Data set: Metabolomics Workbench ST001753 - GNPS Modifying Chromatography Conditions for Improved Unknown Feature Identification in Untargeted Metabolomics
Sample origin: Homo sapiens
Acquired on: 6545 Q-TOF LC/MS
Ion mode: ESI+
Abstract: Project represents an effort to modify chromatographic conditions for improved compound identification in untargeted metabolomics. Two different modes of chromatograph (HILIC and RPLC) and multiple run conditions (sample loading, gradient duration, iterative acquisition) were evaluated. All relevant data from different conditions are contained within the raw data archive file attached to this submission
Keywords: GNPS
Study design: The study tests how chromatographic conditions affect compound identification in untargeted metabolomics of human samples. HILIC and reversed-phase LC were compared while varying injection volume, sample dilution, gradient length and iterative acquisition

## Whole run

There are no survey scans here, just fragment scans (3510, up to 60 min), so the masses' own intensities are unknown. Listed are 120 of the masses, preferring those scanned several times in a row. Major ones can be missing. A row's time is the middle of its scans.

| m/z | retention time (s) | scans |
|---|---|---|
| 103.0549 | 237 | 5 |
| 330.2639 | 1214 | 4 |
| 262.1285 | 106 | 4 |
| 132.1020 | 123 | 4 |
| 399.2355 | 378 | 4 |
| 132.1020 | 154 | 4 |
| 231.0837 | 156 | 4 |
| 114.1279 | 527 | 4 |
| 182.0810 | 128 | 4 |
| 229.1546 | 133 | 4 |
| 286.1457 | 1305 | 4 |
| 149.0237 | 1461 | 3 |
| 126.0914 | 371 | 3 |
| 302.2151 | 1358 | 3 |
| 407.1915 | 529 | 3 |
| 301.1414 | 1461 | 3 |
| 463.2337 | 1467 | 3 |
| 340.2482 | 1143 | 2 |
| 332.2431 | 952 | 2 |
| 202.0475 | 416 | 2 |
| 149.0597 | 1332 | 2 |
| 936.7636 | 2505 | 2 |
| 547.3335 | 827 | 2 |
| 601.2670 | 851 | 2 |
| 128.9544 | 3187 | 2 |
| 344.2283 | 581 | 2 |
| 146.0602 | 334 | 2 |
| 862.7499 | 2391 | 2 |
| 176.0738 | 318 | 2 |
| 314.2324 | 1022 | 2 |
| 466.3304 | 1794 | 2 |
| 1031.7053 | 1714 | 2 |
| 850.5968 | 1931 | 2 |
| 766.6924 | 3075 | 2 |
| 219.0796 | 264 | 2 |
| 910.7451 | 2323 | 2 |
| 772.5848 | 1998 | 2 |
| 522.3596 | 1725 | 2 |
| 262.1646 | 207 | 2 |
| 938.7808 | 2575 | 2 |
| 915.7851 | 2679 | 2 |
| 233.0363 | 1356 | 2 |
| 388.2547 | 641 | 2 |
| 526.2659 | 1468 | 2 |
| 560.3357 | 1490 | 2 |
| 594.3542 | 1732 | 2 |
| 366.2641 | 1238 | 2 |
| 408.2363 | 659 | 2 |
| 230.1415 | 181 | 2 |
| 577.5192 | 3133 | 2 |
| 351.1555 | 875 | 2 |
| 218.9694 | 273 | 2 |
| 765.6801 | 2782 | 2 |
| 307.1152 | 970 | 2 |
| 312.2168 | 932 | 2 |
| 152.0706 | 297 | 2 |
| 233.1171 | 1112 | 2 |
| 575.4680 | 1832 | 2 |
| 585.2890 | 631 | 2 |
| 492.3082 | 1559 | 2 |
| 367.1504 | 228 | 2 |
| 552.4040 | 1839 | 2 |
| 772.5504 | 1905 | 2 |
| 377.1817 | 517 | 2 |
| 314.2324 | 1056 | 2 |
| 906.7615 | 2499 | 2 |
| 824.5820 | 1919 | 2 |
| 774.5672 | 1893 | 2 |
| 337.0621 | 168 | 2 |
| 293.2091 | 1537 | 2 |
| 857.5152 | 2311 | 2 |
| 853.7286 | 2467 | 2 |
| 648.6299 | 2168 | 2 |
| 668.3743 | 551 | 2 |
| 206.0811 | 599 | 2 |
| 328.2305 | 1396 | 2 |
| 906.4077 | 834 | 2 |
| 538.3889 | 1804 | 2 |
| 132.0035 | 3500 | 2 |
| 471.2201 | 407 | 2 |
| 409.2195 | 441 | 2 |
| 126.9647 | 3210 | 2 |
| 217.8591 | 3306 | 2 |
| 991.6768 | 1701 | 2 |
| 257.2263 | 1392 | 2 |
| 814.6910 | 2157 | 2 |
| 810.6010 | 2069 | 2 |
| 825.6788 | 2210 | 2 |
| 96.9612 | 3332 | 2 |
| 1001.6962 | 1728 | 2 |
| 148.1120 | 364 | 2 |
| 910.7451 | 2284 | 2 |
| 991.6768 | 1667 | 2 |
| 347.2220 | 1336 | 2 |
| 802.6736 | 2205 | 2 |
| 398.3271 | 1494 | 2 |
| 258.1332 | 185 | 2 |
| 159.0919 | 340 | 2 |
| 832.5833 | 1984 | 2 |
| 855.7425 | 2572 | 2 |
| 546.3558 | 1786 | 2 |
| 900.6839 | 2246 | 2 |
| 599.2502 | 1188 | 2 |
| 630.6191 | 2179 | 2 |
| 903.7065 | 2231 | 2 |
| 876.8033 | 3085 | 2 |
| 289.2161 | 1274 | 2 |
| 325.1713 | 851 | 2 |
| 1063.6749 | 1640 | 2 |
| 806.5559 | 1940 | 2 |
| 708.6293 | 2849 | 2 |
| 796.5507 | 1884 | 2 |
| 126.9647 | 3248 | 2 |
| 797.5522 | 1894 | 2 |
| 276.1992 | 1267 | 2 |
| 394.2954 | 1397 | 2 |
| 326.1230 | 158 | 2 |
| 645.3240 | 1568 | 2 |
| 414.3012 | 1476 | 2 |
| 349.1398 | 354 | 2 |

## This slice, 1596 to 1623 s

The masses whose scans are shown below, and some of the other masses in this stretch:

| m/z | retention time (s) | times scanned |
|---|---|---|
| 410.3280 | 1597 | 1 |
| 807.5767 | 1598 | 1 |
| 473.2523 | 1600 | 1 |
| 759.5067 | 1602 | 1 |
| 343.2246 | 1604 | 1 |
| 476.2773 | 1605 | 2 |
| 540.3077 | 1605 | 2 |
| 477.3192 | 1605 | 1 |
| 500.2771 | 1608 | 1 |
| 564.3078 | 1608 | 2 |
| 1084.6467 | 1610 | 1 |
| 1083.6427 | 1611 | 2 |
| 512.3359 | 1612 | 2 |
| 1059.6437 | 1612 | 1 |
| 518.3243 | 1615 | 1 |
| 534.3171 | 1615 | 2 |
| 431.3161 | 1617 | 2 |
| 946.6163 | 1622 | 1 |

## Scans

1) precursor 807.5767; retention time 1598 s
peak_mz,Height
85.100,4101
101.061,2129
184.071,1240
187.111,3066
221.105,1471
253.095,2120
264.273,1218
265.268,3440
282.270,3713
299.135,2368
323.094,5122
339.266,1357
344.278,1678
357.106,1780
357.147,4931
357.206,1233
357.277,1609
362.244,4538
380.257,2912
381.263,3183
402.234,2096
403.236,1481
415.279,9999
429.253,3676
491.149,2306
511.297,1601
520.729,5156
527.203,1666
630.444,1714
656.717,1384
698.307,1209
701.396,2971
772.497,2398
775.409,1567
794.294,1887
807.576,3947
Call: The ion is C48H80NaO8+. This ion alone may not settle the call.

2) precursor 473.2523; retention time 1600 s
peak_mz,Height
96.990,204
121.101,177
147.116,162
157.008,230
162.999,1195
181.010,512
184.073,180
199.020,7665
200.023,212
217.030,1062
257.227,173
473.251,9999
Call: Tentatively CC12C=CCC1C1CCC3CC(OC4OC(C(=O)O)C(O)C(O)C4O)CCC3(C)C1CC2 or a related isomer (C25H38O7, [M+Na]+). (p = 0.50).
Fragment ions: m/z 162.999 C6H4NaO4+; m/z 181.010 C6H6NaO5+; m/z 199.020 C6H8NaO6+; m/z 217.030 C6H10NaO7+; m/z 473.251 precursor

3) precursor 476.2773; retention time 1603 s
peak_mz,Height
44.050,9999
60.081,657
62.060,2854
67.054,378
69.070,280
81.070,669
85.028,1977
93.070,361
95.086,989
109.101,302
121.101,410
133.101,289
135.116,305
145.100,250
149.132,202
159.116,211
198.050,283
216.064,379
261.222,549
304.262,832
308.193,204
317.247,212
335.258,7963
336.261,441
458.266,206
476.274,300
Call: Lipid: LPE 18:3 (C23H42NO7P, [M+H]+).
Fragment ions: m/z 44.050 C2H6N+; m/z 62.060 C2H8NO+; m/z 81.070 C6H9+; m/z 85.028 C4H5O2+; m/z 95.086 C7H11+; m/z 121.101 C9H13+; m/z 261.222 C18H29O+; m/z 304.262 C20H34NO+; m/z 335.258 C21H35O3+; m/z 476.274 precursor

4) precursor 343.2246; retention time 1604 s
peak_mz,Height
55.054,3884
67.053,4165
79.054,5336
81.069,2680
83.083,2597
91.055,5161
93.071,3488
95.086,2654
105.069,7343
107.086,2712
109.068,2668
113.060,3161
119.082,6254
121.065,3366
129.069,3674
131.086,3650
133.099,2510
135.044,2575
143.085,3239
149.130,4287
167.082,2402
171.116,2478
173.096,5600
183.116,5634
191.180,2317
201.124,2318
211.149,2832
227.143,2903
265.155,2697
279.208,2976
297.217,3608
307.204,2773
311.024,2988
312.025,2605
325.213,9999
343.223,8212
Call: Ion formula probably C20H32NaO3+. (p = 0.84).
Fragment ions: m/z 55.054 C4H7+; m/z 67.053 C5H7+; m/z 79.054 C6H7+; m/z 93.071 C7H9+; m/z 95.086 C7H11+; m/z 105.069 C8H9+; m/z 113.060 C6H9O2+; m/z 121.065 C8H9O+; m/z 129.069 C10H9+; m/z 131.086 C10H11+; m/z 135.044 C8H7O2+; m/z 143.085 C11H11+; m/z 171.116 C13H15+; m/z 173.096 C12H13O+; m/z 183.116 C14H15+; m/z 191.180 C14H23+; m/z 201.124 C12H18NaO+; m/z 297.217 C19H30NaO+ (CH2O2 lost); m/z 325.213 C20H30NaO2+ (H2O lost); m/z 343.223 precursor

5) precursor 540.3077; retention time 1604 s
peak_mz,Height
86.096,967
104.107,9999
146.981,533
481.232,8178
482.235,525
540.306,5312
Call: C26H48NNaO7P+; most likely C26H48NO7P as [M+Na]+. No structure assigned. (p = 0.99).
Fragment ions: m/z 86.096 C5H12N+; m/z 104.107 C5H14NO+; m/z 146.981 C2H5NaO4P+; m/z 481.232 C23H39NaO7P+ (C3H9N lost); m/z 540.306 precursor

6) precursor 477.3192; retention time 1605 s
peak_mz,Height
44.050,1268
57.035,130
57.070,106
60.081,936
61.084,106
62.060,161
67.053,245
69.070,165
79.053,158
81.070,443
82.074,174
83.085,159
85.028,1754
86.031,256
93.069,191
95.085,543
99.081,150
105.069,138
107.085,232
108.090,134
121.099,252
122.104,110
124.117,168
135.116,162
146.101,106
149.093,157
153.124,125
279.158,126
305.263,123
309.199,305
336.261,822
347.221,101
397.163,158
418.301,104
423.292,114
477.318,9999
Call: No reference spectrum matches. No confident formula. Small ions: 135.116 C10H15+, 107.085 C8H11+, 105.069 C8H9+, 99.081 C6H11O+, 95.085 C7H11+, 93.069 C7H9+, 85.028 C4H5O2+, 83.085 C6H11+, 81.070 C6H9+, 69.070 C5H9+, 67.053 C5H7+, 62.060 C2H8NO+, 60.081 C3H10N+, 57.070 C4H9+, 44.050 C2H6N+.

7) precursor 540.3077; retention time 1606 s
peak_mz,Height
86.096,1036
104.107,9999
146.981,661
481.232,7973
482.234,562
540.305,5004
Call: C26H48NNaO7P+; most likely C26H48NO7P as [M+Na]+. No structure assigned. (p = 0.99).
Fragment ions: m/z 86.096 C5H12N+; m/z 104.107 C5H14NO+; m/z 146.981 C2H5NaO4P+; m/z 481.232 C23H39NaO7P+ (C3H9N lost); m/z 540.305 precursor

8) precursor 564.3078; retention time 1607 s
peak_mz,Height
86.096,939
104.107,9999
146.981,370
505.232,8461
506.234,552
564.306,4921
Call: Tentatively the lipid LPC 20:5 (C28H48NO7P, [M+Na]+). (p = 0.50).
Fragment ions: m/z 86.096 C5H12N+; m/z 104.107 C5H14NO+; m/z 505.232 C25H39NaO7P+ (C3H9N lost); m/z 564.306 precursor

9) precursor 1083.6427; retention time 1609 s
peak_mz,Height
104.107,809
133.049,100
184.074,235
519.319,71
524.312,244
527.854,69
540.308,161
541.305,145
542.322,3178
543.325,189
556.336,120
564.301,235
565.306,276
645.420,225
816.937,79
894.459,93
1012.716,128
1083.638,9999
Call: Appears at about the same time as scan 8, and the two masses fit one molecule, C28H48NO7P, as [M+Na]+ there and [2M+H]+ here. That would make the ion C56H97N2O14P2+.

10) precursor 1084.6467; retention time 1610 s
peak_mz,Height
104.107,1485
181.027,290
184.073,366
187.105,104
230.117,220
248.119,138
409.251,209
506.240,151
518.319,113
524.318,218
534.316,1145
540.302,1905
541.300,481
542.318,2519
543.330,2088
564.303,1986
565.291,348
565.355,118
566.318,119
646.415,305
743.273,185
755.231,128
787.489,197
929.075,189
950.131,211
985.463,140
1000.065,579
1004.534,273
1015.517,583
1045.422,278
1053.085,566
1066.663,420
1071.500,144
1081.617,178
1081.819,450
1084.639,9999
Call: Ion formula probably C56H97N2O14P2+. The selected precursor is its M+1 isotope peak.

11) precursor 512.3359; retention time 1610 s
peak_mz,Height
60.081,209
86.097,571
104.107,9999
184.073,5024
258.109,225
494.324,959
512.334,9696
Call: Tentatively the lipid LPC 16:0;O (C24H50NO8P, [M+H]+). (p = 0.99).
Fragment ions: m/z 86.097 C5H12N+; m/z 104.107 C5H14NO+; m/z 184.073 C5H15NO4P+; m/z 494.324 C24H49NO7P+ (H2O lost); m/z 512.334 precursor

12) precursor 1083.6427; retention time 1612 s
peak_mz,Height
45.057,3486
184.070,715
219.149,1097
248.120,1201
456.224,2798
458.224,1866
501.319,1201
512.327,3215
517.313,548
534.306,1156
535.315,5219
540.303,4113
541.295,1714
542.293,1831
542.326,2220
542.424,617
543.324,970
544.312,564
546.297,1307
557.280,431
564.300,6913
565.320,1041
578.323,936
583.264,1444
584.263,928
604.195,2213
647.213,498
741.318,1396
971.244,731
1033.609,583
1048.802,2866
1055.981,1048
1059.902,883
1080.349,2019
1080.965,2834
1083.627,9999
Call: Comes out with scan 8, and together they fit one molecule, C28H48NO7P, as [M+Na]+ there and [2M+H]+ here. That would make the ion C56H97N2O14P2+.

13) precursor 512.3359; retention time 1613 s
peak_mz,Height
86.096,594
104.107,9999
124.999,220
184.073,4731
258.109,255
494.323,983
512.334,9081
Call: Tentatively the lipid LPC 16:0;O (C24H50NO8P, [M+H]+). (p = 0.99).
Fragment ions: m/z 86.096 C5H12N+; m/z 104.107 C5H14NO+; m/z 184.073 C5H15NO4P+; m/z 494.323 C24H49NO7P+ (H2O lost); m/z 512.334 precursor

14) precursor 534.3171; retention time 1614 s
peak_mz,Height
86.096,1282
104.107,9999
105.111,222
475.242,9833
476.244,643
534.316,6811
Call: Elutes with scan 11, and the two masses fit one molecule, C24H50NO8P, as [M+H]+ there and [M+Na]+ here. Tentatively the lipid LPC 16:0;O (C24H50NO8P, [M+Na]+). (p = 0.96).
Fragment ions: m/z 86.096 C5H12N+; m/z 104.107 C5H14NO+; m/z 475.242 C21H41NaO8P+ (C3H9N lost); m/z 534.316 precursor

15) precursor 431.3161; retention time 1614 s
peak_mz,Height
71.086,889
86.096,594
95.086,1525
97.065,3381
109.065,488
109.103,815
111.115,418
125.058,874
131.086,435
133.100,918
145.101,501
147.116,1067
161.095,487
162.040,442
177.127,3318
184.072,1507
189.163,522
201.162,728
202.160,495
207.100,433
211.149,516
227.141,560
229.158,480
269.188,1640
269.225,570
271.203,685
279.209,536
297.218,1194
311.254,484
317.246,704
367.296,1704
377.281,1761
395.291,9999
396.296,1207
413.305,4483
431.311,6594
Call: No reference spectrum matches. No confident formula. Precursor loses H2O to 413.305. Small ions: 147.116 C11H15+, 145.101 C11H13+, 133.100 C10H13+, 95.086 C7H11+, 86.096 C5H12N+, 71.086 C5H11+.

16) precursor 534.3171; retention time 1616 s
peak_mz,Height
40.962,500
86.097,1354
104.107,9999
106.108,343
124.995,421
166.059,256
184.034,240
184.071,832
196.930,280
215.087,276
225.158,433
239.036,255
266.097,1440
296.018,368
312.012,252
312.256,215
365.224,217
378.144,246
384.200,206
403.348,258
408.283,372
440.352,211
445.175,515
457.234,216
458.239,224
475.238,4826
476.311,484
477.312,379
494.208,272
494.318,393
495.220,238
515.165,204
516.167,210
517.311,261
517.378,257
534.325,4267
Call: Elutes with scan 11, and the two masses fit one molecule, C24H50NO8P, as [M+H]+ there and [M+Na]+ here. Tentatively the lipid LPC 16:0;O (C24H50NO8P, [M+Na]+). This scan alone may not settle the call. (p = 0.90).
Fragment ions: m/z 86.097 C5H12N+; m/z 104.107 C5H14NO+

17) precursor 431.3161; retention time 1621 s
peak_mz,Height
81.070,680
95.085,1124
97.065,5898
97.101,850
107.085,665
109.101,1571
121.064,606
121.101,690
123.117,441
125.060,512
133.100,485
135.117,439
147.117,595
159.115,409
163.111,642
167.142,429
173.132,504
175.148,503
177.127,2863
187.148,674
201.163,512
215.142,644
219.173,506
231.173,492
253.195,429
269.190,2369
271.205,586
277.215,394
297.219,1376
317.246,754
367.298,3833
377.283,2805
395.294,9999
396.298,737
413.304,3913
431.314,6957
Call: Level 3: C27H42O4 | [M+H]+ | C12(C)CCC3C(C(O)CC4=CC(=O)CCC43C)C1CCC2C(C)CCCC(C)C(=O)O or isomer.
Fragment ions: m/z 81.070 C6H9+; m/z 95.085 C7H11+; m/z 97.065 C6H9O+; m/z 107.085 C8H11+; m/z 109.101 C8H13+; m/z 121.101 C9H13+; m/z 123.117 C9H15+; m/z 125.060 C7H9O2+; m/z 133.100 C10H13+; m/z 135.117 C10H15+; m/z 147.117 C11H15+; m/z 163.111 C11H15O+; m/z 173.132 C13H17+; m/z 177.127 C12H17O+; m/z 187.148 C14H19+; m/z 201.163 C15H21+; m/z 215.142 C15H19O+; m/z 253.195 C19H25+; m/z 269.190 C19H25O+; m/z 271.205 C19H27O+; m/z 297.219 C21H29O+; m/z 317.246 C21H33O2+; m/z 367.298 C26H39O+ (CH2O2 + H2O lost); m/z 377.283 C27H37O+ (3 H2O lost); m/z 395.294 C27H39O2+ (2 H2O lost); m/z 413.304 C27H41O3+ (H2O lost); m/z 431.314 precursor

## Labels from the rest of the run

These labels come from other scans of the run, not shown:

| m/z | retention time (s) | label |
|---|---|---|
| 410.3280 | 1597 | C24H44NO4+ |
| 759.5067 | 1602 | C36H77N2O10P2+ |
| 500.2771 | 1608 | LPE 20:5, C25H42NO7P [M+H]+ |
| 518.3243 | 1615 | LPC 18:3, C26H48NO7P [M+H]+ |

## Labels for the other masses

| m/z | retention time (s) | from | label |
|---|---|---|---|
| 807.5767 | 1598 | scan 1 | probably C48H80NaO8+ |
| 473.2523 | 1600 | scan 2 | tentatively CC12C=CCC1C1CCC3CC(OC4OC(C(=O)O)C(O)C(O)C4O)CCC3(C)C1CC2 or an isomer, C25H38O7 [M+Na]+ |
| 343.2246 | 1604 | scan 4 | tentatively C20H32NaO3+ |
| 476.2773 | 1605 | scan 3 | LPE 18:3, C23H42NO7P [M+H]+ |
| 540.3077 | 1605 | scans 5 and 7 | probably C26H48NO7P [M+Na]+ |
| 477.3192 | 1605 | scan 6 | no label |
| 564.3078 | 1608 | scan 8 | tentatively LPC 20:5, C28H48NO7P [M+Na]+ |
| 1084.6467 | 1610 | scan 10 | perhaps an isotope peak of C56H97N2O14P2+ |
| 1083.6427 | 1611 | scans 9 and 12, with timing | probably [2M+H]+ of the molecule that gives 564.3078 (tentatively LPC 20:5) |
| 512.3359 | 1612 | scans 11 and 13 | tentatively LPC 16:0;O, C24H50NO8P [M+H]+ |
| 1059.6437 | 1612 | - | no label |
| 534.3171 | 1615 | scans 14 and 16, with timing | probably [M+Na]+ of the molecule that gives 512.3359 (tentatively LPC 16:0;O) |
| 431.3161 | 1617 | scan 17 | tentatively CC(CCCC(C)C1CCC2C3C(O)CC4=CC(=O)CCC4(C)C3CCC12C)C(=O)O or an isomer, C27H42O4 [M+H]+ |
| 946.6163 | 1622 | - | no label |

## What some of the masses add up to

- At 1608 s, 2 masses probably come from one molecule, tentatively LPC 20:5 (C28H48NO7P): 564.3078 [M+Na]+ and 1083.6427 [2M+H]+.
- At 1612 s, 2 masses probably come from one molecule, tentatively LPC 16:0;O (C24H50NO8P): 512.3359 [M+H]+ and 534.3171 [M+Na]+.